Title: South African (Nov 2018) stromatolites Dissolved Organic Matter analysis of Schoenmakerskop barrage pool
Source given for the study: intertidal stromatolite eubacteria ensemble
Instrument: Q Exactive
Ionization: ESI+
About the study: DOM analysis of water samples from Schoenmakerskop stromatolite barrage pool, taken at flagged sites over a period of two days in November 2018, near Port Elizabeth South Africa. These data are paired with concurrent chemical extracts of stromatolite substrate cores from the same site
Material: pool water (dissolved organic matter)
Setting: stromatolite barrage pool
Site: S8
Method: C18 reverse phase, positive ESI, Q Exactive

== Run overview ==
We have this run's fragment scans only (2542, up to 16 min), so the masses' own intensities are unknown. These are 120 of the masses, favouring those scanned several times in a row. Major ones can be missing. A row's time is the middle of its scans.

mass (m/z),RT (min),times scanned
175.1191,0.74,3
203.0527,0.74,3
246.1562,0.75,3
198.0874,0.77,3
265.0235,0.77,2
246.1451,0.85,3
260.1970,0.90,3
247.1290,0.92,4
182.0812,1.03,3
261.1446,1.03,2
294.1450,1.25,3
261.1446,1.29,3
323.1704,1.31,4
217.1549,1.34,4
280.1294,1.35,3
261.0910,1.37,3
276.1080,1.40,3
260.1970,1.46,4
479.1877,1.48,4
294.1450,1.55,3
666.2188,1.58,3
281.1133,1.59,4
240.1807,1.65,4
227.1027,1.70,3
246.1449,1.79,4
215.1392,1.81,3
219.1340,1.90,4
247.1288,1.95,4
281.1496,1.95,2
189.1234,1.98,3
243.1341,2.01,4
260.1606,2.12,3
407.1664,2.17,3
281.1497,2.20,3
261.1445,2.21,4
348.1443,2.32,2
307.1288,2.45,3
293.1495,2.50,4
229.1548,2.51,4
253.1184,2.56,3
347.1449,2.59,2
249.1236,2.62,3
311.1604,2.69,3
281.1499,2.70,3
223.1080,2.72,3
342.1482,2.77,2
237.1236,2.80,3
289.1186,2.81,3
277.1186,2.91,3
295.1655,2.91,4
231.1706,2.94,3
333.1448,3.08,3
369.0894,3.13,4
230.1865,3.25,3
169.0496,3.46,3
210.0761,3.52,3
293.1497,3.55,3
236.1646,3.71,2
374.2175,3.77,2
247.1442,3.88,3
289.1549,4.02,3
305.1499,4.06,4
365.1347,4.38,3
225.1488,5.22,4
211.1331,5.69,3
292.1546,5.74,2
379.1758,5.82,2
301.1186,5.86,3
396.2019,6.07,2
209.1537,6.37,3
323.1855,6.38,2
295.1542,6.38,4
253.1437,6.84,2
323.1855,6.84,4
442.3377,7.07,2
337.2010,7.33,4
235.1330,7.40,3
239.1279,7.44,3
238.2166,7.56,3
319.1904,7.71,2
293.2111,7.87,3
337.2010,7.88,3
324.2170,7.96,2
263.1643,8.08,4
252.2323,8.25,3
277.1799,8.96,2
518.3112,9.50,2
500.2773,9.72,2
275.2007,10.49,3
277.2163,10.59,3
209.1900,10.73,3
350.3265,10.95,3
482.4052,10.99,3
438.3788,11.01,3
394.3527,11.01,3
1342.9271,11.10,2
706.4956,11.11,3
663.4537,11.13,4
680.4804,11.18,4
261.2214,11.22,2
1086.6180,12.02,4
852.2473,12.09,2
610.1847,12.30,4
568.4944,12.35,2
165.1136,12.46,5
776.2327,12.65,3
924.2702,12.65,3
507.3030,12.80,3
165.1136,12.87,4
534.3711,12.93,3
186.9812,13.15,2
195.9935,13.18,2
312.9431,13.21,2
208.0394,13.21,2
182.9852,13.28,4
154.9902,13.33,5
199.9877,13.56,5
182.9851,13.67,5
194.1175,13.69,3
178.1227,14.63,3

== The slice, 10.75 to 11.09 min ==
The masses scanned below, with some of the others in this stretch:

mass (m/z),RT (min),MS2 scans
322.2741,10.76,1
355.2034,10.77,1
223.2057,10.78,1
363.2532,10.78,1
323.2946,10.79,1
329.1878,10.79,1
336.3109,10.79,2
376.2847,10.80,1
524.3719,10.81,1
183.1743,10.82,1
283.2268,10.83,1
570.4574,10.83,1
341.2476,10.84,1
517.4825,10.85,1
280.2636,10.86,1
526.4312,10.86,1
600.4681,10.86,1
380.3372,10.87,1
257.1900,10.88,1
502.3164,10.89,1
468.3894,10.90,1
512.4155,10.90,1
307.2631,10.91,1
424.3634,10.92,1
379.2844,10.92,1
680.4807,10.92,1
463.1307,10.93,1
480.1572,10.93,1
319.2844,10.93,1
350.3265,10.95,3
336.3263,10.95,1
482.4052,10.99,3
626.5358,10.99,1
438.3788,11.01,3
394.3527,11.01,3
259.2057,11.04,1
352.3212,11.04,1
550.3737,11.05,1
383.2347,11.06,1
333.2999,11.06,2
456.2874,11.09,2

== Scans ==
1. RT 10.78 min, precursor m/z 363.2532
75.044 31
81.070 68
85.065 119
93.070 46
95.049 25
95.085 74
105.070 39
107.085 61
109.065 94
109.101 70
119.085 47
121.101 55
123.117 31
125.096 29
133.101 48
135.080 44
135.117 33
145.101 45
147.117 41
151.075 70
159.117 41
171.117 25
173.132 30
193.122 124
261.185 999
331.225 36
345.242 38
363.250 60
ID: The ion is C22H35O4+.
Peak formulas, by exact mass:
  363.250: precursor
  261.185: C17H25O2+
  193.122: C12H17O2+
  159.117: C12H15+
  151.075: C9H11O2+
  147.117: C11H15+
  145.101: C11H13+
  135.080: C9H11O+
  119.085: C9H11+
  109.101: C8H13+
  109.065: C7H9O+
  107.085: C8H11+
  95.085: C7H11+
  93.070: C7H9+
  85.065: C5H9O+
  81.070: C6H9+

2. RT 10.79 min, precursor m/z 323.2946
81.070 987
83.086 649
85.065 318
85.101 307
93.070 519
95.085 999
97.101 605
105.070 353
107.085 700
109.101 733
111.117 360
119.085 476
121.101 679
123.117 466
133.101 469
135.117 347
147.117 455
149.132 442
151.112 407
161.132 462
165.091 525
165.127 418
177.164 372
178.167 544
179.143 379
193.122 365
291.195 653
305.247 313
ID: The ion is C21H39O2+.
Peak formulas, by exact mass:
  179.143: C12H19O+
  177.164: C13H21+
  165.127: C11H17O+
  161.132: C12H17+
  151.112: C10H15O+
  149.132: C11H17+
  147.117: C11H15+
  135.117: C10H15+
  123.117: C9H15+
  119.085: C9H11+
  111.117: C8H15+
  109.101: C8H13+
  107.085: C8H11+
  105.070: C8H9+
  97.101: C7H13+
  95.085: C7H11+
  93.070: C7H9+
  85.101: C6H13+
  85.065: C5H9O+
  83.086: C6H11+
  81.070: C6H9+

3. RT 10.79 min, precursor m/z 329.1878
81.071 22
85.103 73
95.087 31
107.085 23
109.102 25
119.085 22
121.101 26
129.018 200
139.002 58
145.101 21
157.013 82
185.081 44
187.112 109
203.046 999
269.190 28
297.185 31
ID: Best ion formula, uncertain: C17H30O4P+.
Structure candidates for C17H29O4P [M+H]+, most likely first:
  CCCCCCCCCc1ccc(OP(=O)(OC)OC)cc1 (in silico) 0.15
  none of these 0.85
Peak formulas, by exact mass:
  203.046: C8H12O4P+

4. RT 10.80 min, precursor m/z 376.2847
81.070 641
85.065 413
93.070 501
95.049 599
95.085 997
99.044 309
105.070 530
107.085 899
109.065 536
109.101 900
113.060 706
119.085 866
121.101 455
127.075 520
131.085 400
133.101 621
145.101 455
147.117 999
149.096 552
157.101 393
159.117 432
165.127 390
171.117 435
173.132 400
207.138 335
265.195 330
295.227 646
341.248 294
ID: Ion C23H38NO3+, likely [M+NH4]+ of C23H34O3; structure open.
Peak formulas, by exact mass:
  341.248: C23H33O2+ (H2O + NH3 lost)
  295.227: C18H31O3+ (C5H7N lost)
  265.195: C20H25+
  207.138: C13H19O2+
  173.132: C13H17+
  171.117: C13H15+
  165.127: C11H17O+
  159.117: C12H15+
  157.101: C12H13+
  149.096: C10H13O+
  147.117: C11H15+
  145.101: C11H13+
  131.085: C10H11+
  127.075: C7H11O2+
  119.085: C9H11+
  113.060: C6H9O2+
  109.101: C8H13+
  109.065: C7H9O+
  107.085: C8H11+
  105.070: C8H9+
  99.044: C5H7O2+
  95.085: C7H11+
  95.049: C6H7O+
  93.070: C7H9+
  85.065: C5H9O+
  81.070: C6H9+

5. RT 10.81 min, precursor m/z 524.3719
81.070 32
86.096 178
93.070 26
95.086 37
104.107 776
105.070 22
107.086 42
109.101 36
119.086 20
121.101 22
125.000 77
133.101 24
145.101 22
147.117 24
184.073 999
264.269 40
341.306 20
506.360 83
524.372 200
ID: Level 3: LPC 18:0 | C26H54NO7P | [M+H]+. Branching and the place of the chain on the backbone are not determined.
Peak formulas, by exact mass:
  524.372: precursor
  506.360: C26H53NO6P+ (H2O lost)
  264.269: C18H34N+
  184.073: C5H15NO4P+
  125.000: C2H6O4P+
  107.086: C8H11+
  104.107: C5H14NO+
  86.096: C5H12N+

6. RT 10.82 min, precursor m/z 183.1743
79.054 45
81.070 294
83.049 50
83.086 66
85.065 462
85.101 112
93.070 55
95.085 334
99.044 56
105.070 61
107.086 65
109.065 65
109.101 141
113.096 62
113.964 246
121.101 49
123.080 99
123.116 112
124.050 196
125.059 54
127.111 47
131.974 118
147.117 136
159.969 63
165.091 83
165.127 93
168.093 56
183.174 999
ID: Ion C12H23O+, likely [M+H]+ of C12H22O; structure open. A better scan would help confirm this.
Peak formulas, by exact mass:
  183.174: precursor
  127.111: C8H15O+ (C4H8 lost)
  123.116: C9H15+ (C3H8O lost)
  113.096: C7H13O+ (C5H10 lost)
  109.101: C8H13+ (C4H10O lost)
  95.085: C7H11+ (C5H12O lost)
  93.070: C7H9+
  85.101: C6H13+ (C6H10O lost)
  85.065: C5H9O+ (C7H14 lost)
  83.086: C6H11+
  83.049: C5H7O+
  81.070: C6H9+
  79.054: C6H7+

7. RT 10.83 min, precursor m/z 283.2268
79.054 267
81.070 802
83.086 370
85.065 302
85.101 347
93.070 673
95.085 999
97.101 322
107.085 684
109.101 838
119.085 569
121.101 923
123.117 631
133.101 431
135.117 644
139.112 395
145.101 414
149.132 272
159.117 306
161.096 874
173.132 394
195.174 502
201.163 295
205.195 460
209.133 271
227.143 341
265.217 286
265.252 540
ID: The ion is C17H31O3+.
Peak formulas, by exact mass:
  265.217: C17H29O2+ (H2O lost)
  205.195: C15H25+ (C2H6O3 lost)
  201.163: C15H21+
  195.174: C13H23O+ (C4H8O2 lost)
  149.132: C11H17+
  145.101: C11H13+
  139.112: C9H15O+
  135.117: C10H15+
  123.117: C9H15+
  119.085: C9H11+
  109.101: C8H13+
  107.085: C8H11+
  97.101: C7H13+
  95.085: C7H11+
  93.070: C7H9+
  85.101: C6H13+
  85.065: C5H9O+
  83.086: C6H11+
  81.070: C6H9+
  79.054: C6H7+

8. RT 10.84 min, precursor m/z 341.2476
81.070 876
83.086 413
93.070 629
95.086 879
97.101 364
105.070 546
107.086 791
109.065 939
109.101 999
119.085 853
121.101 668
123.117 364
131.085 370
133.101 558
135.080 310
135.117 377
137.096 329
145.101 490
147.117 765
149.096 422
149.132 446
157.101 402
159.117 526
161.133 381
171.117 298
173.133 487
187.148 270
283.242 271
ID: Appears at about the same time as scan 4, and together they fit one molecule, C23H34O3, as [M+NH4]+ there and [M+H-H2O]+ here. That would make the ion C23H33O2+.
Peak formulas, by exact mass:
  283.242: C21H31+ (C2H2O2 lost)
  187.148: C14H19+
  173.133: C13H17+
  171.117: C13H15+
  161.133: C12H17+
  159.117: C12H15+
  157.101: C12H13+
  149.132: C11H17+
  149.096: C10H13O+
  147.117: C11H15+
  145.101: C11H13+
  137.096: C9H13O+
  135.117: C10H15+
  135.080: C9H11O+
  131.085: C10H11+
  123.117: C9H15+
  119.085: C9H11+
  109.101: C8H13+
  109.065: C7H9O+
  107.086: C8H11+
  105.070: C8H9+
  97.101: C7H13+
  95.086: C7H11+
  93.070: C7H9+
  83.086: C6H11+
  81.070: C6H9+

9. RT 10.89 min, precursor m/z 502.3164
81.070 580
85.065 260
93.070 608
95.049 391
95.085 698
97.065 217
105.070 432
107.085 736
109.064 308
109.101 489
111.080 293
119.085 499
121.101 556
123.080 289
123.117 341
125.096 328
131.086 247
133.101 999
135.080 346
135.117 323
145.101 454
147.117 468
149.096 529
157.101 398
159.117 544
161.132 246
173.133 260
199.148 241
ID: The ion is C29H44NO6+.
Peak formulas, by exact mass:
  199.148: C15H19+
  173.133: C13H17+
  161.132: C12H17+
  159.117: C12H15+
  157.101: C12H13+
  149.096: C10H13O+
  147.117: C11H15+
  145.101: C11H13+
  135.117: C10H15+
  135.080: C9H11O+
  131.086: C10H11+
  125.096: C8H13O+
  123.117: C9H15+
  123.080: C8H11O+
  119.085: C9H11+
  111.080: C7H11O+
  109.101: C8H13+
  109.064: C7H9O+
  107.085: C8H11+
  105.070: C8H9+
  97.065: C6H9O+
  95.085: C7H11+
  95.049: C6H7O+
  93.070: C7H9+
  85.065: C5H9O+
  81.070: C6H9+

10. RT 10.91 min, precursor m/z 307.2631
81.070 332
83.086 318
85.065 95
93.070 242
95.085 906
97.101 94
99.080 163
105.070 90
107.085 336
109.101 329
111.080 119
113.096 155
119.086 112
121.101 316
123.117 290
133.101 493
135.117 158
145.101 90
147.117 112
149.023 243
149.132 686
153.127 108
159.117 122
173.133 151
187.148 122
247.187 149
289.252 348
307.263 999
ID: Ion C20H35O2+, likely [M+H]+ of C20H34O2; structure open.
Peak formulas, by exact mass:
  307.263: precursor
  289.252: C20H33O+ (H2O lost)
  159.117: C12H15+
  153.127: C10H17O+
  149.132: C11H17+
  147.117: C11H15+
  145.101: C11H13+
  135.117: C10H15+
  123.117: C9H15+
  119.086: C9H11+
  113.096: C7H13O+
  111.080: C7H11O+
  109.101: C8H13+
  107.085: C8H11+
  105.070: C8H9+
  99.080: C6H11O+
  97.101: C7H13+
  95.085: C7H11+
  93.070: C7H9+
  85.065: C5H9O+
  83.086: C6H11+
  81.070: C6H9+

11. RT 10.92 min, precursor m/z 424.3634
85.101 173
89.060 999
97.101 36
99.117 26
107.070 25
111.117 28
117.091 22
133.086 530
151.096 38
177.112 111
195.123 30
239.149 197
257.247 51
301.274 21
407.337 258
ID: Tentatively Laureth-5, CCCCCCCCCCCCOCCOCCOCCOCCOCCO or a related isomer (C22H46O6, [M+NH4]+). Class: Organooxygen compounds.
Peak formulas, by exact mass:
  407.337: C22H47O6+ (NH3 lost)
  239.149: C10H23O6+
  85.101: C6H13+

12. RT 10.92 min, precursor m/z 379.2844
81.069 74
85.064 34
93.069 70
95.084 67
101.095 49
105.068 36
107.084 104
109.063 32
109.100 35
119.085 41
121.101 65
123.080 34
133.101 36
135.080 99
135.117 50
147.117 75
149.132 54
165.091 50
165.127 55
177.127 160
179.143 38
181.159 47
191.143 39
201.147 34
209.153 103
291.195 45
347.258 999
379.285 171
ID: Ion C23H39O4+, likely [M+H]+ of C23H38O4; structure open.
Peak formulas, by exact mass:
  379.285: precursor
  347.258: C22H35O3+ (CH4O lost)
  291.195: C18H27O3+ (C5H12O lost)
  209.153: C13H21O2+
  181.159: C12H21O+
  177.127: C12H17O+
  165.127: C11H17O+
  165.091: C10H13O2+
  149.132: C11H17+
  147.117: C11H15+
  135.117: C10H15+
  135.080: C9H11O+
  119.085: C9H11+

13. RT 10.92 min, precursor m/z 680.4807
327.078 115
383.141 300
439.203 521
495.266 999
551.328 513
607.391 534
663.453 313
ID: Likely Tris(2,4-di-tert-butylphenyl)phosphate, CC(C)(C)c1ccc(OP(=O)(Oc2ccc(C(C)(C)C)cc2C(C)(C)C)Oc2ccc(C(C)(C)C)cc2C(C)(C)C)c(C(C)(C)C)c1 (C42H63O4P, [M+NH4]+). Class: Organic phosphoric acids and derivatives.
Structure candidates for C42H63O4P [M+NH4]+, most likely first:
  Tris(2,4-di-tert-butylphenyl)phosphate, CC(C)(C)c1ccc(OP(=O)(Oc2ccc(C(C)(C)C)cc2C(C)(C)C)Oc2ccc(C(C)(C)C)cc2C(C)(C)C)c(C(C)(C)C)c1 0.84
  none of these 0.16
Peak formulas, by exact mass:
  663.453: C42H64O4P+ (NH3 lost)
  607.391: C38H56O4P+ (C4H11N lost)
  551.328: C34H48O4P+
  495.266: C30H40O4P+
  439.203: C26H32O4P+
  383.141: C22H24O4P+
  327.078: C18H16O4P+

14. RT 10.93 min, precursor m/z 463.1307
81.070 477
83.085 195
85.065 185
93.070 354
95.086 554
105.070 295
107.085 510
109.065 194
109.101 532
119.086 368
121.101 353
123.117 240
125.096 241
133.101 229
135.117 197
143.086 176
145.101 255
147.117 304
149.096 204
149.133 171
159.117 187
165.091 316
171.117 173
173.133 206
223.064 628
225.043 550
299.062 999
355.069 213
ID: Likely siloxane background ion.

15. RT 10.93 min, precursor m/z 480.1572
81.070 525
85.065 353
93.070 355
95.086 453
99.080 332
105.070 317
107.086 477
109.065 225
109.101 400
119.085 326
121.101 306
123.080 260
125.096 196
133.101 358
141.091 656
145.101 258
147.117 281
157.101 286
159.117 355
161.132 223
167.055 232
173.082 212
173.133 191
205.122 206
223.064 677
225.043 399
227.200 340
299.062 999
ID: Likely siloxane background ion.

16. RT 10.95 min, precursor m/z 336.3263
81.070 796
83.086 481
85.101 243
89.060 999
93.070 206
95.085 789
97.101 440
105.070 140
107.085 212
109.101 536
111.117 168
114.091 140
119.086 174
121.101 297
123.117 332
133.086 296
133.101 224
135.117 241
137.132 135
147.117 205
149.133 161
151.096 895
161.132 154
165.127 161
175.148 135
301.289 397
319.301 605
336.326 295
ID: Best ion formula, uncertain: C22H42NO+.
Peak formulas, by exact mass:
  336.326: precursor
  301.289: C22H37+ (H2O + NH3 lost)
  175.148: C13H19+
  165.127: C11H17O+
  161.132: C12H17+
  149.133: C11H17+
  147.117: C11H15+
  137.132: C10H17+
  135.117: C10H15+
  123.117: C9H15+
  119.086: C9H11+
  114.091: C6H12NO+
  111.117: C8H15+
  109.101: C8H13+
  107.085: C8H11+
  105.070: C8H9+
  97.101: C7H13+
  95.085: C7H11+
  93.070: C7H9+
  85.101: C6H13+
  83.086: C6H11+
  81.070: C6H9+

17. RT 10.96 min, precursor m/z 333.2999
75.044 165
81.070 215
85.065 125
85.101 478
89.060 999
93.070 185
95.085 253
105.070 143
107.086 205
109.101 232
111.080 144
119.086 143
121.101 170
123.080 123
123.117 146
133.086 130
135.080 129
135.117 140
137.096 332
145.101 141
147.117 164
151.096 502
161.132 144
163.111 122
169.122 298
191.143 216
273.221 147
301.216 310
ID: Tentatively 2-[2-(2-tridecoxyethoxy)ethoxy]ethanol, CCCCCCCCCCCCCOCCOCCOCCO or a related isomer (C19H40O4, [M+H]+). Class: Organooxygen compounds. A better scan would help confirm this.
Structure candidates for C19H40O4 [M+H]+, most likely first:
  2-[2-(2-tridecoxyethoxy)ethoxy]ethanol, CCCCCCCCCCCCCOCCOCCOCCO 0.16
  none of these 0.84
Peak formulas, by exact mass:
  169.122: C10H17O2+
  161.132: C12H17+
  151.096: C6H15O4+
  147.117: C11H15+
  137.096: C9H13O+
  135.117: C10H15+
  123.117: C9H15+
  123.080: C8H11O+
  119.086: C9H11+
  111.080: C7H11O+
  109.101: C8H13+
  107.086: C8H11+
  105.070: C8H9+
  95.085: C7H11+
  93.070: C7H9+
  85.101: C6H13+
  85.065: C5H9O+
  81.070: C6H9+
  75.044: C3H7O2+

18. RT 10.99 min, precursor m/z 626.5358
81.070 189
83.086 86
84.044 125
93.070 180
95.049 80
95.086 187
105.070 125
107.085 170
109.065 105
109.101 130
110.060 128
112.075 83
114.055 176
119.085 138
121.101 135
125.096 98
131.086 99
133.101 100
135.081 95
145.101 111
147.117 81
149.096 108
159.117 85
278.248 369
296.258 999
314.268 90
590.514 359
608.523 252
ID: A weak lead: Cer 37:2;O5, C37H71NO6, [M+H]+.
Peak formulas, by exact mass:
  608.523: C37H70NO5+ (H2O lost)
  590.514: C37H68NO4+ (2 H2O lost)
  314.268: C18H36NO3+
  296.258: C18H34NO2+
  278.248: C18H32NO+
  159.117: C12H15+
  149.096: C10H13O+
  147.117: C11H15+
  145.101: C11H13+
  135.081: C9H11O+
  131.086: C10H11+
  125.096: C8H13O+
  119.085: C9H11+
  114.055: C5H8NO2+
  112.075: C6H10NO+
  110.060: C6H8NO+
  109.101: C8H13+
  109.065: C7H9O+
  107.085: C8H11+
  105.070: C8H9+
  95.086: C7H11+
  95.049: C6H7O+
  93.070: C7H9+
  84.044: C4H6NO+
  83.086: C6H11+
  81.070: C6H9+

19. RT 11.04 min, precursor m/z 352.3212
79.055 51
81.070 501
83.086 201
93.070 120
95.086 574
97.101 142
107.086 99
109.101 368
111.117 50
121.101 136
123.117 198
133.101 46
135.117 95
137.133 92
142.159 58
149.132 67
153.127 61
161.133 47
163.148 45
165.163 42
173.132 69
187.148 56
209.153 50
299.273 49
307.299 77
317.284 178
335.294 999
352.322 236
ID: A weak lead: FA 22:3, C22H38O2, [M+NH4]+.
Peak formulas, by exact mass:
  352.322: precursor
  335.294: C22H39O2+ (NH3 lost)
  317.284: C22H37O+ (H2O + NH3 lost)
  307.299: C21H39O+ (CH3NO lost)
  299.273: C22H35+ (2 H2O + NH3 lost)
  209.153: C13H21O2+
  187.148: C14H19+
  173.132: C13H17+
  165.163: C12H21+
  163.148: C12H19+
  161.133: C12H17+
  153.127: C10H17O+
  149.132: C11H17+
  137.133: C10H17+
  135.117: C10H15+
  123.117: C9H15+
  111.117: C8H15+
  109.101: C8H13+
  107.086: C8H11+
  97.101: C7H13+
  95.086: C7H11+
  93.070: C7H9+
  83.086: C6H11+
  81.070: C6H9+
  79.055: C6H7+

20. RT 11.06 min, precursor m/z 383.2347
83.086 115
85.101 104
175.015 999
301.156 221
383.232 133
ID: Low-mass fragments fit 85.101 C6H13+, 83.086 C6H11+. Formula candidates: C21H36O4P+ 0.43; C26H32NaO+ 0.08. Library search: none.

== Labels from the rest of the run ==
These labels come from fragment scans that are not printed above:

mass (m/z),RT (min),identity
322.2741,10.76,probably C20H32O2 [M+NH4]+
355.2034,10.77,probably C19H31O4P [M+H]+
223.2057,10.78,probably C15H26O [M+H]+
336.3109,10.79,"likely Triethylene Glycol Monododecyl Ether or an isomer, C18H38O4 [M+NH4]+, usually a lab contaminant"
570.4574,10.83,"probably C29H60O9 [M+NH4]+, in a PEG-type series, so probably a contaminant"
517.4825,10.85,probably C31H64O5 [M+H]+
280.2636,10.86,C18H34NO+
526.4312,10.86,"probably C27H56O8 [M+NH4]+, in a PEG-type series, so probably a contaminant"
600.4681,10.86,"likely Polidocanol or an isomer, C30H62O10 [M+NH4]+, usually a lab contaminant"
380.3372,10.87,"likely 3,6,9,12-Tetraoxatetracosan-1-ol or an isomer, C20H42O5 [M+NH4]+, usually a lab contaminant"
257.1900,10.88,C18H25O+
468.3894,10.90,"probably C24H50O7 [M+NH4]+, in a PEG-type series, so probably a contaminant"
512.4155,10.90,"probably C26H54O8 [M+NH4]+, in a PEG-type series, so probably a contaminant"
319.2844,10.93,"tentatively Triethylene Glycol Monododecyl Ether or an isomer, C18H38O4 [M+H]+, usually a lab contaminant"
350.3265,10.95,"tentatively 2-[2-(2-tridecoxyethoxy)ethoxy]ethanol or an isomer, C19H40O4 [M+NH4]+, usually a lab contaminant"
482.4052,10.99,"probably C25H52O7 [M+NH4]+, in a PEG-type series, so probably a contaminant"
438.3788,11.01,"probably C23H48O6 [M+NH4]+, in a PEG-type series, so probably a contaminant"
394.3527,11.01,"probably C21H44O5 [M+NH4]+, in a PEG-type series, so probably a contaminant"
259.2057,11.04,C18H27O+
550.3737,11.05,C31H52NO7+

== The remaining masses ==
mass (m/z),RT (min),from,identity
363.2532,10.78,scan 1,C22H35O4+
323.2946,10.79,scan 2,C21H39O2+
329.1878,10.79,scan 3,tentatively C17H30O4P+
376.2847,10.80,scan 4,probably C23H34O3 [M+NH4]+
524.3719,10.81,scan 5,"LPC 18:0, C26H54NO7P [M+H]+"
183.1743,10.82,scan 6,probably C12H22O [M+H]+
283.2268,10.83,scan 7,C17H31O3+
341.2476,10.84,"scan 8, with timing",probably [M+H-H2O]+ of the molecule that gives 376.2847 (C23H34O3)
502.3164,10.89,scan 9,C29H44NO6+
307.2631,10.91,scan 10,probably C20H34O2 [M+H]+
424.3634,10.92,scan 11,"tentatively Laureth-5 or an isomer, C22H46O6 [M+NH4]+, usually a lab contaminant"
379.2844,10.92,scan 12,probably C23H38O4 [M+H]+
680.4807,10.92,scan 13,"likely Tris(2,4-di-tert-butylphenyl)phosphate, C42H63O4P [M+NH4]+, usually a lab contaminant"
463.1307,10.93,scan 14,probably a siloxane background ion
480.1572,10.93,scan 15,probably a siloxane background ion
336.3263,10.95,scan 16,tentatively C22H42NO+
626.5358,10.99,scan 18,"tentatively Cer 37:2;O5, C37H71NO6 [M+H]+"
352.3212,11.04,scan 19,"tentatively FA 22:3, C22H38O2 [M+NH4]+"
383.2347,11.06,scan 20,no label
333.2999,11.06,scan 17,"tentatively 2-[2-(2-tridecoxyethoxy)ethoxy]ethanol or an isomer, C19H40O4 [M+H]+, usually a lab contaminant"
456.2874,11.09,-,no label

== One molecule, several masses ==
- At 10.80 min, 2 masses probably come from one molecule, C23H34O3: 376.2847 [M+NH4]+ and 341.2476 [M+H-H2O]+.